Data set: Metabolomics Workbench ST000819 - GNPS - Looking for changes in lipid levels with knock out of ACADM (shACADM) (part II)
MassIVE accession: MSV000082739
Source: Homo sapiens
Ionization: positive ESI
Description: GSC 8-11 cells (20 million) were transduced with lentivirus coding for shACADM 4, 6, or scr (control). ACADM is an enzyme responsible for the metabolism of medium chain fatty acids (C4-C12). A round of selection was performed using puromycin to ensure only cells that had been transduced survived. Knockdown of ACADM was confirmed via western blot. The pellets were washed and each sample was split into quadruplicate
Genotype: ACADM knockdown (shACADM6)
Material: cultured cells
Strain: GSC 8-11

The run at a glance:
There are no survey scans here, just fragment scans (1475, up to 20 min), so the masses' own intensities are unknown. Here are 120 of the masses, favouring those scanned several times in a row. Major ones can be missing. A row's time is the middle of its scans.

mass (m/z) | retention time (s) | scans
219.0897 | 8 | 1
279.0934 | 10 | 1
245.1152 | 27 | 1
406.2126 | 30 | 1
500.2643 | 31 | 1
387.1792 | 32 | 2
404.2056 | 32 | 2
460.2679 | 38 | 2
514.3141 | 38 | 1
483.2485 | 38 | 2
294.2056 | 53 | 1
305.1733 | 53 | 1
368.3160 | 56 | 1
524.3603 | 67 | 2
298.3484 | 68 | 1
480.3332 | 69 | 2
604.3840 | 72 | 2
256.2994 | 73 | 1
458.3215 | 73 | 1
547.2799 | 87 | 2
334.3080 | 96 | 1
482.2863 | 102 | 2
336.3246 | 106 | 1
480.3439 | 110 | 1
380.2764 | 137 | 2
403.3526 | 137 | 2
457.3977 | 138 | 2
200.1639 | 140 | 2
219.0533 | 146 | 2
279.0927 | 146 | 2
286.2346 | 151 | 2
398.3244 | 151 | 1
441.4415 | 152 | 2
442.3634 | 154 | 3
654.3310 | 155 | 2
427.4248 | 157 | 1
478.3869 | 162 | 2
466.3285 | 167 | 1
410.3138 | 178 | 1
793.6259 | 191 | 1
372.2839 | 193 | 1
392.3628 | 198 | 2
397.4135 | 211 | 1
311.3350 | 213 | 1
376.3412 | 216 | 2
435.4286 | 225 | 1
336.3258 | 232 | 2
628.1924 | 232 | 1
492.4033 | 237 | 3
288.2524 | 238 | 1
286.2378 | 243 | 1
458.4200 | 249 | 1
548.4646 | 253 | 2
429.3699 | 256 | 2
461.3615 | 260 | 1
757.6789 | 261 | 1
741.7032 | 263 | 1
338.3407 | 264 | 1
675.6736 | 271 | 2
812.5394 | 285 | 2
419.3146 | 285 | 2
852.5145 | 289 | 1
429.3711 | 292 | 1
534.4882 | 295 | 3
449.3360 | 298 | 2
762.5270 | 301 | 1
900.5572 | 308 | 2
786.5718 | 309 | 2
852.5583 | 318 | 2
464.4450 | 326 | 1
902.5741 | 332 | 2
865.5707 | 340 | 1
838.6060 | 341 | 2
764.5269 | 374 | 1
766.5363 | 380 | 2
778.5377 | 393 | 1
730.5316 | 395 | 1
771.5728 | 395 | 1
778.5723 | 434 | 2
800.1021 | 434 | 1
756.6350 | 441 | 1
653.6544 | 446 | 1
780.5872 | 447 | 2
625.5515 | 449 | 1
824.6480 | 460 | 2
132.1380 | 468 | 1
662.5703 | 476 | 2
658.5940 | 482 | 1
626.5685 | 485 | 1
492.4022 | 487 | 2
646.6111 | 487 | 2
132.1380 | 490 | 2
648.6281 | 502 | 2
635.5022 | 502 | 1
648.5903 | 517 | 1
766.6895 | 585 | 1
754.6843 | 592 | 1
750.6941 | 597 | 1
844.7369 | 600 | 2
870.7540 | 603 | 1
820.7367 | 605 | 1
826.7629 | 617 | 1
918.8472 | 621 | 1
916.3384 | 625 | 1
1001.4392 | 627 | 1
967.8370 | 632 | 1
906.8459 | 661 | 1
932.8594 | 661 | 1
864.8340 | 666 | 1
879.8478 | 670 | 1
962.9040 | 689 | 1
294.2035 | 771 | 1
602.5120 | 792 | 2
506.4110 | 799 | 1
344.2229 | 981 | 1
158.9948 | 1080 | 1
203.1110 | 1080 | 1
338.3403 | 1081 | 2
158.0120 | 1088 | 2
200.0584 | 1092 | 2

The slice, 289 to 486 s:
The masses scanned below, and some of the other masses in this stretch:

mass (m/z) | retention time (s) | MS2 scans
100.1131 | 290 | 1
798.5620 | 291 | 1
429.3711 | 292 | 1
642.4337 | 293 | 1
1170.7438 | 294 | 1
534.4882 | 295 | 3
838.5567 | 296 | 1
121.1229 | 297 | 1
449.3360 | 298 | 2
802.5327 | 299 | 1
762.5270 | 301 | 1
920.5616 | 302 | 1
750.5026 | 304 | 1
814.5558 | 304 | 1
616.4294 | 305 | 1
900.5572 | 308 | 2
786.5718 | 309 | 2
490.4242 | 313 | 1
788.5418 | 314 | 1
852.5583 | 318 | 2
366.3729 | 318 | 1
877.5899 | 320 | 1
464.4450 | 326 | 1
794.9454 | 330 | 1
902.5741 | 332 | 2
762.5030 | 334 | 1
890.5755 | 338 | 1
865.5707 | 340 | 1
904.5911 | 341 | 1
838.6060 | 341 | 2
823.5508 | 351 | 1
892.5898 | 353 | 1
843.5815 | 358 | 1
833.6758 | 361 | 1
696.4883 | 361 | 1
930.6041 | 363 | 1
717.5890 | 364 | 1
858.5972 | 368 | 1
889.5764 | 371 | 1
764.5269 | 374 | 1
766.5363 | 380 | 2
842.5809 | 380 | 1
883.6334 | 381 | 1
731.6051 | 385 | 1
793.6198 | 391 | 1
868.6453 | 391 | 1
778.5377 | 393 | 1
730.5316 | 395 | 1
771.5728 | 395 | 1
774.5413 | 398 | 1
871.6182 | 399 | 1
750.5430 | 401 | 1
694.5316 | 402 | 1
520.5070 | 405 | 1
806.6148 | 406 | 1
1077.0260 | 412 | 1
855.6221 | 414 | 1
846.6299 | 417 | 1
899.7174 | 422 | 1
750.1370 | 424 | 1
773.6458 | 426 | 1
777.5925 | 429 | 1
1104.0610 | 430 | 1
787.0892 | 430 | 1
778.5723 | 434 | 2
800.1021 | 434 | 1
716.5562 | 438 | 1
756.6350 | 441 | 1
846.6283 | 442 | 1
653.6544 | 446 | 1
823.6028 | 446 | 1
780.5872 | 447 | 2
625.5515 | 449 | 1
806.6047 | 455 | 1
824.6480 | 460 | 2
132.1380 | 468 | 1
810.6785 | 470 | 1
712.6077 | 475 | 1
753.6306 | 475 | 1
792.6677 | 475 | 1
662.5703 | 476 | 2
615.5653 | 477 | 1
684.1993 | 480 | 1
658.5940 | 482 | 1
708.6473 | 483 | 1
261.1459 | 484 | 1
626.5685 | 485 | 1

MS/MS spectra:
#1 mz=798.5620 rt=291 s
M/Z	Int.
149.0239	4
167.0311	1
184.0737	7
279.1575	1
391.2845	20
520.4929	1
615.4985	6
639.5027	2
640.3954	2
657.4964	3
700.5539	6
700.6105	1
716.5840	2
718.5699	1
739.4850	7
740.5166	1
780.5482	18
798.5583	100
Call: Ion C44H81NO9P+, likely [M+H]+ of C44H80NO9P; structure open.
Peak formulas, by exact mass: 149.0239 C8H5O3+; 184.0737 C5H15NO4P+; 279.1575 C16H23O4+; 391.2845 C24H39O4+; 615.4985 C39H67O5+; 640.3954 C34H59NO8P+; 700.5539 C43H74NO6+; 716.5840 C44H78NO6+; 739.4850 C41H72O9P+; 740.5166 C41H75NO8P+; 780.5482 C44H79NO8P+; 798.5583 C44H81NO9P+ (precursor)

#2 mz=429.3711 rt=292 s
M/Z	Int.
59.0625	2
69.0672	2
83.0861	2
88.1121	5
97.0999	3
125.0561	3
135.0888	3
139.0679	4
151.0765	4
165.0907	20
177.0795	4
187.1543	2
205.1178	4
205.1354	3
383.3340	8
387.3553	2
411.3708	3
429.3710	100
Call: Ion formula C29H49O2+; adduct and structure open.

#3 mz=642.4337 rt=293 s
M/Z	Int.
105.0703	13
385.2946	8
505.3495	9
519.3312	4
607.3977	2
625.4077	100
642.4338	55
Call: Tentative composition C38H60NO7+.
Peak formulas, by exact mass: 105.0703 C8H9+; 385.2946 C22H41O5+; 505.3495 C30H49O6+; 625.4077 C38H57O7+; 642.4338 C38H60NO7+ (precursor)
Candidates for C38H56O7 [M+NH4]+, with the chance of each: CCCCCCCCCCCCCCCC(=O)OCC(O)C1OC(c2ccc(C)cc2)OC2COC(c3ccc(C)cc3)OC21 (in silico) (0.10); not listed (0.90)

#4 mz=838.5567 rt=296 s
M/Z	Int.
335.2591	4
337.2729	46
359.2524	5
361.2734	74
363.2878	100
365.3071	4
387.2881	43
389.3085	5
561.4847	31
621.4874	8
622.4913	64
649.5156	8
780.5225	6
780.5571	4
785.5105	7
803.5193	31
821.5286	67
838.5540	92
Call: Ion formula C46H81NO10P+; adduct and structure open.
Peak formulas, by exact mass: 335.2591 C21H35O3+; 337.2729 C21H37O3+; 361.2734 C23H37O3+; 363.2878 C23H39O3+; 387.2881 C25H39O3+; 561.4847 C36H65O4+; 785.5105 C46H74O8P+; 803.5193 C46H76O9P+; 821.5286 C46H78O10P+; 838.5540 C46H81NO10P+ (precursor)

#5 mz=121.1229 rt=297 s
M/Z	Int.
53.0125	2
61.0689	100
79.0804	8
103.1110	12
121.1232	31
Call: Tentative composition C6H17O2+. Some main peaks are unassigned, so the spectrum may be mixed.

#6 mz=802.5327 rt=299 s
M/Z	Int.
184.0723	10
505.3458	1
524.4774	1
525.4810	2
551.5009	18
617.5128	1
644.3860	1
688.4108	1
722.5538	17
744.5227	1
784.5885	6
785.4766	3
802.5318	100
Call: PC 38:8, C46H76NO8P, [M+H]+; phosphatidylcholine by its class-specific fragments.
Peak formulas, by exact mass: 184.0723 C5H15NO4P+; 551.5009 C35H67O4+; 617.5128 C39H69O5+; 802.5318 C46H77NO8P+ (precursor)

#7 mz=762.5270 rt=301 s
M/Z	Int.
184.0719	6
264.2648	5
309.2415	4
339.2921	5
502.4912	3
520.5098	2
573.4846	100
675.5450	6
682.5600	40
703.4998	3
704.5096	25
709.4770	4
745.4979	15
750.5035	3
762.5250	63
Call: Ion formula C40H77NO10P+; adduct and structure open.
Peak formulas, by exact mass: 184.0719 C5H15NO4P+; 309.2415 C19H33O3+; 573.4846 C37H65O4+; 682.5600 C40H76NO7+; 745.4979 C40H74O10P+; 762.5250 C40H77NO10P+ (precursor)

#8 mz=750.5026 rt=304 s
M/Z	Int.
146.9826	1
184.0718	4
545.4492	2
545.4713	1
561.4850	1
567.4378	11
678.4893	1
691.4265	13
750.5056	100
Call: Ion C40H74NNaO8P+, likely [M+Na]+ of C40H74NO8P; structure open.
Peak formulas, by exact mass: 691.4265 C37H65NaO8P+; 750.5056 C40H74NNaO8P+ (precursor)

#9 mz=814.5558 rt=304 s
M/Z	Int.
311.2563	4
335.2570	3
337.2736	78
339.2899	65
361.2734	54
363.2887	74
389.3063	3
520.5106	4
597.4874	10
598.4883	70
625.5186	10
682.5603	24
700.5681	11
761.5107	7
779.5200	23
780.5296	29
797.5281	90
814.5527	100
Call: Ion formula C44H81NO10P+; adduct and structure open. Class: Glycerophospholipids.
Peak formulas, by exact mass: 311.2563 C19H35O3+; 337.2736 C21H37O3+; 339.2899 C21H39O3+; 361.2734 C23H37O3+; 363.2887 C23H39O3+; 520.5106 C34H66NO2+; 682.5603 C40H76NO7+; 761.5107 C44H74O8P+; 779.5200 C44H76O9P+; 780.5296 C44H77O9P+•; 797.5281 C44H78O10P+; 814.5527 C44H81NO10P+ (precursor)

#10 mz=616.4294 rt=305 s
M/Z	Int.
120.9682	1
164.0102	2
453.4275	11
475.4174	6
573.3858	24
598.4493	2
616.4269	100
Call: Likely the lipid LPE 26:0 (C31H64NO7P, [M+Na]+).
Peak formulas, by exact mass: 453.4275 C29H57O3+; 573.3858 C29H59NaO7P+; 616.4269 C31H64NNaO7P+ (precursor)

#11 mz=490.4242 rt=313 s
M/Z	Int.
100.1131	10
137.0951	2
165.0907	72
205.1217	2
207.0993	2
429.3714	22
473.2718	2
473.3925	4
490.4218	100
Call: Ion formula C31H56NO3+; adduct and structure open. Class: Prenol lipids.
Peak formulas, by exact mass: 165.0907 C10H13O2+; 429.3714 C29H49O2+; 490.4218 C31H56NO3+ (precursor)

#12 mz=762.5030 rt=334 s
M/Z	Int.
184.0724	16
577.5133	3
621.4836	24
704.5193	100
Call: Ion formula C43H73NO8P+; adduct and structure open.

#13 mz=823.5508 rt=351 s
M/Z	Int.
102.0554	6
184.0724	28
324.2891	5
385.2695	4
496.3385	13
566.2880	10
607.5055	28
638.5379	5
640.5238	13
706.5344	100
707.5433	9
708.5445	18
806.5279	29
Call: Mass differences fit NH3 to 806.5279. Fragments with one fitting formula: 102.0554 C4H8NO2+.

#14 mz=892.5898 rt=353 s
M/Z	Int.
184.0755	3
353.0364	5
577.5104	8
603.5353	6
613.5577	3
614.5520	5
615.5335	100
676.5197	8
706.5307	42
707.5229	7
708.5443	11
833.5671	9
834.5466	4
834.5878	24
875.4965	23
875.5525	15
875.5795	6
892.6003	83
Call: Tentative composition C46H87NO13P+.
Peak formulas, by exact mass: 603.5353 C39H71O4+; 614.5520 C40H72NO3+; 615.5335 C40H71O4+; 706.5307 C42H75O6P+•; 708.5443 C45H75NO3P+; 834.5466 C43H81NO12P+

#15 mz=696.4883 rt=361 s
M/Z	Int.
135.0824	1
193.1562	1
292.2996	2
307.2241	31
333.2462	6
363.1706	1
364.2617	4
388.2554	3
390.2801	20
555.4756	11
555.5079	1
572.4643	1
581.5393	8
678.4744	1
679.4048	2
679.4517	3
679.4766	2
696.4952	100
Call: A weak lead: PE O-34:5, C39H70NO7P, [M+H]+.
Peak formulas, by exact mass: 292.2996 C20H38N+; 307.2241 C19H31O3+; 333.2462 C24H31N+•; 363.1706 C20H28O4P+; 555.4756 C37H63O3+; 696.4952 C39H71NO7P+ (precursor)

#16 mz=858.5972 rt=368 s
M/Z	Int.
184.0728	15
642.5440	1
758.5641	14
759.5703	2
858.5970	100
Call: Ion C50H85NO8P+, likely [M+H]+ of C50H84NO8P; structure open. Class: Glycerophospholipids.
Peak formulas, by exact mass: 184.0728 C5H15NO4P+; 858.5970 C50H85NO8P+ (precursor)

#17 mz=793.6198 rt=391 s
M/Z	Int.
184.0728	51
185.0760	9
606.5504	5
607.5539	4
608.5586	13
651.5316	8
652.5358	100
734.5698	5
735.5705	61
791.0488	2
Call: Tentative composition C46H86N2O6P+.

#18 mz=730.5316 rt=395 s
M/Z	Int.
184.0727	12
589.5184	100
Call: Tentative composition C40H77NO8P+. Class: Glycerophospholipids.
Peak formulas, by exact mass: 184.0727 C5H15NO4P+; 589.5184 C38H69O4+

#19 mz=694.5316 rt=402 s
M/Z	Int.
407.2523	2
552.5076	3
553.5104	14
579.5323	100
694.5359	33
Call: Ion formula C37H77NO8P+; adduct and structure open.

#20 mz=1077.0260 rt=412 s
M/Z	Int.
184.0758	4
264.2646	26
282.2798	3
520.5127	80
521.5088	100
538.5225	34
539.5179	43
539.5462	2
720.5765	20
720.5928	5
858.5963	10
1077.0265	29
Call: Tentative composition C68H135N2O6+. What was isolated is the M+1 isotope of that ion.

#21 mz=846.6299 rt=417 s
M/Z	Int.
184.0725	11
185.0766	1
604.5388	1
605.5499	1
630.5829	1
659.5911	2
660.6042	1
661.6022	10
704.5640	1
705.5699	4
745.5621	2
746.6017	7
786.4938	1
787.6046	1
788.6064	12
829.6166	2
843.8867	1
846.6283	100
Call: Lipid: PC O-42:7 (C50H88NO7P, [M+H]+).
Peak formulas, by exact mass: 184.0725 C5H15NO4P+; 604.5388 C35H75NO4P+; 605.5499 C39H73O4+; 630.5829 C41H76NO3+; 788.6064 C48H85O6P+•; 846.6283 C50H89NO7P+ (precursor)

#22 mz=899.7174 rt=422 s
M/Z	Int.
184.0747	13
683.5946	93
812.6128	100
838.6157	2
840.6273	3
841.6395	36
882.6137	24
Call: Tentative composition C51H100N2O8P+.
Peak formulas, by exact mass: 184.0747 C12H10NO+; 812.6128 C46H87NO8P+; 841.6395 C47H90N2O8P+

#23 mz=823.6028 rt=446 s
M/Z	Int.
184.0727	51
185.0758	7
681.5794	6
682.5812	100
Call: Ion formula C47H85NO8P+; adduct and structure open. Class: Glycerophospholipids. What was isolated is the M+1 isotope of that ion.

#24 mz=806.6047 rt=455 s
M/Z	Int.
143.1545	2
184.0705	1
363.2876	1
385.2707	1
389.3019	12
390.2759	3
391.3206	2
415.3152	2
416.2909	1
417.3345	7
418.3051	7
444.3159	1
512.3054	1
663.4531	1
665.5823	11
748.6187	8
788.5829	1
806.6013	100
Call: Tentative composition C47H85NO7P+. This scan alone may not settle the call.
Peak formulas, by exact mass: 363.2876 C23H39O3+; 389.3019 C25H41O3+; 391.3206 C25H43O3+; 416.2909 C22H43NO4P+; 417.3345 C27H45O3+; 418.3051 C22H45NO4P+; 806.6013 C47H85NO7P+ (precursor)

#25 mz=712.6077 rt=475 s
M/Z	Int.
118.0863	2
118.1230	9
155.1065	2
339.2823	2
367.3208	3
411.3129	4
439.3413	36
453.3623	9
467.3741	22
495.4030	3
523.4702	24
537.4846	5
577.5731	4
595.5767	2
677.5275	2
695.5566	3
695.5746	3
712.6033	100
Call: Tentative composition C42H82NO7+. Class: Glycerolipids.
Peak formulas, by exact mass: 155.1065 C9H15O2+; 367.3208 C23H43O3+; 439.3413 C26H47O5+; 467.3741 C28H51O5+; 495.4030 C30H55O5+; 523.4702 C33H63O4+; 537.4846 C34H65O4+; 712.6033 C42H82NO7+ (precursor)

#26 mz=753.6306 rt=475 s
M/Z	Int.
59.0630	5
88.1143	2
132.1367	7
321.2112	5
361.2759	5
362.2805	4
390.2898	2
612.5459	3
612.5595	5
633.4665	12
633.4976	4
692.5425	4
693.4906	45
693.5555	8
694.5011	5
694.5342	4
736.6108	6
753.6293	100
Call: Tentative composition C44H85N2O7+. Another ion of the same compound would help confirm this.

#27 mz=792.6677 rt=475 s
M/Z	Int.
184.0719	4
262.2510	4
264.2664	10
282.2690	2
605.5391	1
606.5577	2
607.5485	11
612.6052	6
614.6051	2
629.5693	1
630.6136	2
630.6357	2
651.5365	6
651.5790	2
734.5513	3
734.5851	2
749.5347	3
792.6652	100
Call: Mass differences fit C6H10O5 to 630.6136, C6H12O6 to 612.6052.

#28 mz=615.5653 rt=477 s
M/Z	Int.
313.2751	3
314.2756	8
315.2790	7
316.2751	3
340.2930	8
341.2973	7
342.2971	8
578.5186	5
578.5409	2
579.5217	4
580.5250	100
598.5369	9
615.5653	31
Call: Candidate ion formulas, none certain: C36H75N2O5+, score 0.73. Top candidate: [M+NH4]+ of C36H71NO5. Under C36H75N2O5+: fragments: 598.5369 C36H72NO5+, 580.5250 C36H70NO4+, 315.2790 C21H35N2+.

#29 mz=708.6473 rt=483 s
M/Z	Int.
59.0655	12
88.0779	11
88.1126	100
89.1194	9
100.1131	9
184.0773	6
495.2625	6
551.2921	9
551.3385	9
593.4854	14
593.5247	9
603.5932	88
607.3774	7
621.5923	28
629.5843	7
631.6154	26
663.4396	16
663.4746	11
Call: Fragments with one fitting formula: 88.1126 C5H14N+. Candidate ion formulas, none certain: C44H86NO5+, score 0.31.

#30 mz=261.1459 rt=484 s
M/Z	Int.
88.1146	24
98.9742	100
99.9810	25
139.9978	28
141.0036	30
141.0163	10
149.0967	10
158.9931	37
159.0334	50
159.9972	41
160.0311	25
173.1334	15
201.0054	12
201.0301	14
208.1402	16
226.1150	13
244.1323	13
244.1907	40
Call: Fragments with one fitting formula: 149.0967 C10H13O+.

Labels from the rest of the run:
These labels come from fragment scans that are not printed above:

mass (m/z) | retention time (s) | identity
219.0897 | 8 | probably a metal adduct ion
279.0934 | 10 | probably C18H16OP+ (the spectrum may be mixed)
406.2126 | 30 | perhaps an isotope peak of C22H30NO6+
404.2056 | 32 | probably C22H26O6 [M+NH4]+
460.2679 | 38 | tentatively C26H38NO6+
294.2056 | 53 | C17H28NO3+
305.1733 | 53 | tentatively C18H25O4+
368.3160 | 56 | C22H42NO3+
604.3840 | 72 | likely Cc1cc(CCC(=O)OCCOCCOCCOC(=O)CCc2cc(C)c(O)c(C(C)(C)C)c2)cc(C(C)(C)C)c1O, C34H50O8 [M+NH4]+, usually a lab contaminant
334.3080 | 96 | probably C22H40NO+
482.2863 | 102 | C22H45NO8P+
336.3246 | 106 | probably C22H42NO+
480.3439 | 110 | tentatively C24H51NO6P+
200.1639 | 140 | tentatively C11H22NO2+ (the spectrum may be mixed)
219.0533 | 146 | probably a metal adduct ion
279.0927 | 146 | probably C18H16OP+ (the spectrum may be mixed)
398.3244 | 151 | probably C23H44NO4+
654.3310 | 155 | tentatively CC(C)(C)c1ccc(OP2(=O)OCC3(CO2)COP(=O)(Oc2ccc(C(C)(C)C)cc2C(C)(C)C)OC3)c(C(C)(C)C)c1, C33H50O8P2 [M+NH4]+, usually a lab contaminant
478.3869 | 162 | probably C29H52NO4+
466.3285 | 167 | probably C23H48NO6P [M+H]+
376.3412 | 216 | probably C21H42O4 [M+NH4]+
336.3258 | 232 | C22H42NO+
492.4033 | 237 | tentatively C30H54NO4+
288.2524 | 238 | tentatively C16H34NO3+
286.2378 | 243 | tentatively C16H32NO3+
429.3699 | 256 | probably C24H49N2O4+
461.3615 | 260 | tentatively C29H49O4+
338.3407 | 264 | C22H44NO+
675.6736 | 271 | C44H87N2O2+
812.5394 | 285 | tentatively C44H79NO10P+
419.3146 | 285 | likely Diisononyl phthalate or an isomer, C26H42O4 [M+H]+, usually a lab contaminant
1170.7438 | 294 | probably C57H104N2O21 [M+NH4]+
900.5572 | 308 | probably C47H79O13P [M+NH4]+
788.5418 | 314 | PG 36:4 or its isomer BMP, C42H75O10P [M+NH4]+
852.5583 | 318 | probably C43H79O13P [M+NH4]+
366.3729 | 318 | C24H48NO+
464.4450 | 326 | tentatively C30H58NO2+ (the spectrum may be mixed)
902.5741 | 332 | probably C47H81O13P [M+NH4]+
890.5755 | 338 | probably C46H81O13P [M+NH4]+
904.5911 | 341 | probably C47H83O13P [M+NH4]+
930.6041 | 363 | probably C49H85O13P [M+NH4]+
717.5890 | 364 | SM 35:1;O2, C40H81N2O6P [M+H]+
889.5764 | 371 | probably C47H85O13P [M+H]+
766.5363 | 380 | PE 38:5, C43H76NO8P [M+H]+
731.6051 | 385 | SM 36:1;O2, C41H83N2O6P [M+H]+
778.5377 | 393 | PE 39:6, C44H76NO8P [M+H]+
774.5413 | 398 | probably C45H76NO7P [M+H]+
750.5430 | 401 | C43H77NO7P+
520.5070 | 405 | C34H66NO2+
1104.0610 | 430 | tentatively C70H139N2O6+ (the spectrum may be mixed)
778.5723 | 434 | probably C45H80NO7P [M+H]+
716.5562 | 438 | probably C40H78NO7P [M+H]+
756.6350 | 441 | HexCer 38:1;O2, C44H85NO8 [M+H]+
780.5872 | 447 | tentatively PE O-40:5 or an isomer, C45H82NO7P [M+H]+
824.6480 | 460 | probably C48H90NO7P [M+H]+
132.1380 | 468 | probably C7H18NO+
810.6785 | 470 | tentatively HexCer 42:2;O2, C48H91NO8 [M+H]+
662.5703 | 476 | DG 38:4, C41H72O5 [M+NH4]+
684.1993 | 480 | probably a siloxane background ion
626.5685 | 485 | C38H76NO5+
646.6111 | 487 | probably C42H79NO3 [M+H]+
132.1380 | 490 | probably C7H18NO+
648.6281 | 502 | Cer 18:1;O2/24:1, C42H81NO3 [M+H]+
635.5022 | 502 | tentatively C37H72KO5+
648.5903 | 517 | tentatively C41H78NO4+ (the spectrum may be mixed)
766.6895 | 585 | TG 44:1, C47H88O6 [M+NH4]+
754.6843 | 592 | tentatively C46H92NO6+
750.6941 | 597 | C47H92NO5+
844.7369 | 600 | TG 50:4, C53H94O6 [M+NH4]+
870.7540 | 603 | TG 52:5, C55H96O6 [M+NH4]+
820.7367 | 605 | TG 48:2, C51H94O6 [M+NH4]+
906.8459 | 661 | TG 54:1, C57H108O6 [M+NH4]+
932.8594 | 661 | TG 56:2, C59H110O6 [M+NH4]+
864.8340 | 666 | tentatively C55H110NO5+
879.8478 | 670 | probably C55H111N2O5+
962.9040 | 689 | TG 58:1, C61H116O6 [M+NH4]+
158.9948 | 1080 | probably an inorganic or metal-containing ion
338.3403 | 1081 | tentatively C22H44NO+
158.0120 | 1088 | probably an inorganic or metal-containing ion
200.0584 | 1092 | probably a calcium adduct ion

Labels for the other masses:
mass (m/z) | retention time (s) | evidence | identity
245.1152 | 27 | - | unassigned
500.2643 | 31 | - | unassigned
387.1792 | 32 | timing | probably [M+H]+ of the molecule that gives 404.2056 (C22H26O6)
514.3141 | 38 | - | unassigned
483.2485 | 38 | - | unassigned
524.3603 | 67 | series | probably an ethoxylated polymer, in a series with steps of C2H4O
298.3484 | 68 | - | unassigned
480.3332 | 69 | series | probably an ethoxylated polymer, in a series with steps of C2H4O
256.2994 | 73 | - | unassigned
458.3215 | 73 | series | probably an ethoxylated polymer, in a series with steps of C2H4O
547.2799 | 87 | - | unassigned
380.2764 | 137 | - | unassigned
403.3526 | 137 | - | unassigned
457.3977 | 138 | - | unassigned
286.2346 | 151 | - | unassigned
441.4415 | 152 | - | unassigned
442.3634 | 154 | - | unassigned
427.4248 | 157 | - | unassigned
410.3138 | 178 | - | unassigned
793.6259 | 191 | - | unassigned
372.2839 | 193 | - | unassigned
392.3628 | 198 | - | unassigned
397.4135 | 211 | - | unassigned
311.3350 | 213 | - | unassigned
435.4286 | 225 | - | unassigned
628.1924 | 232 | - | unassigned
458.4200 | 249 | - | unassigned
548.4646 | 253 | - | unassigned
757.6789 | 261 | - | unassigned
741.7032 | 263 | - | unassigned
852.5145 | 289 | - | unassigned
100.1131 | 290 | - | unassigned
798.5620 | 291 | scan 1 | probably C44H80NO9P [M+H]+
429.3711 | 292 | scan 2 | probably C29H49O2+
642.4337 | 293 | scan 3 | tentatively C38H60NO7+
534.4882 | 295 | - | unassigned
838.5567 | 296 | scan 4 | C46H81NO10P+
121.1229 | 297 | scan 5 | tentatively C6H17O2+ (the spectrum may be mixed)
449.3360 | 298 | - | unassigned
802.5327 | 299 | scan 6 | PC 38:8, C46H76NO8P [M+H]+
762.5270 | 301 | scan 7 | C40H77NO10P+
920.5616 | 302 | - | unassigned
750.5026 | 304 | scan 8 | probably C40H74NO8P [M+Na]+
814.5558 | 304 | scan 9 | C44H81NO10P+
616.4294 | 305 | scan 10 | likely LPE 26:0, C31H64NO7P [M+Na]+
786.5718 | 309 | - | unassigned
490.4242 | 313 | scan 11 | C31H56NO3+
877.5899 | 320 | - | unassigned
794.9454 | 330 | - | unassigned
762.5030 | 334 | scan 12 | probably C43H73NO8P+
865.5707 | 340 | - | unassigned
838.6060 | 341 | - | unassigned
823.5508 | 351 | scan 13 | unassigned
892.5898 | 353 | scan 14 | tentatively C46H87NO13P+
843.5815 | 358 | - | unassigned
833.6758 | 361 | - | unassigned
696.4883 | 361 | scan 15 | tentatively PE O-34:5, C39H70NO7P [M+H]+
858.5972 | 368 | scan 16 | probably C50H84NO8P [M+H]+
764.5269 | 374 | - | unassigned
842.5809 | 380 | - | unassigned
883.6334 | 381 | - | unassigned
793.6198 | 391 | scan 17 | tentatively C46H86N2O6P+
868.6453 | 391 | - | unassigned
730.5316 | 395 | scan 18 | tentatively C40H77NO8P+
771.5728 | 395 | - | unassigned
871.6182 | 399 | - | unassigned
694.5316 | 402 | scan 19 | probably C37H77NO8P+
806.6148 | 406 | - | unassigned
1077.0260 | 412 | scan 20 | perhaps an isotope peak of C68H135N2O6+
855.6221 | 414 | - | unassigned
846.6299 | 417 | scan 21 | PC O-42:7, C50H88NO7P [M+H]+
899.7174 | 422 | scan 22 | tentatively C51H100N2O8P+
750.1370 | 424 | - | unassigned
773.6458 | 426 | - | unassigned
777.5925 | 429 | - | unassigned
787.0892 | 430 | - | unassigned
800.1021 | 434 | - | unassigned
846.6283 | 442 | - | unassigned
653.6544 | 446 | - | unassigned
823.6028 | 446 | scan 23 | perhaps an isotope peak of C47H85NO8P+
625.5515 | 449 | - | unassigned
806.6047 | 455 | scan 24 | tentatively C47H85NO7P+
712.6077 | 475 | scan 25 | tentatively C42H82NO7+
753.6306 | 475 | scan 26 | tentatively C44H85N2O7+
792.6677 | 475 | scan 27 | unassigned
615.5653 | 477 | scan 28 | unassigned
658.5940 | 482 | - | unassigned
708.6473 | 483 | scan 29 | unassigned
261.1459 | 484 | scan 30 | unassigned
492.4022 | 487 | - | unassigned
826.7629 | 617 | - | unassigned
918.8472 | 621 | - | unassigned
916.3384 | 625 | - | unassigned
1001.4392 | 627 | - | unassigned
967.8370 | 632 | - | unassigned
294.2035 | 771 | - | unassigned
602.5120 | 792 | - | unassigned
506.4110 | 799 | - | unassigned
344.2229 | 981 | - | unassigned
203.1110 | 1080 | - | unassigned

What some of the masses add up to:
- At 32 s, 2 masses probably come from one molecule, C22H26O6: 404.2056 [M+NH4]+ and 387.1792 [M+H]+.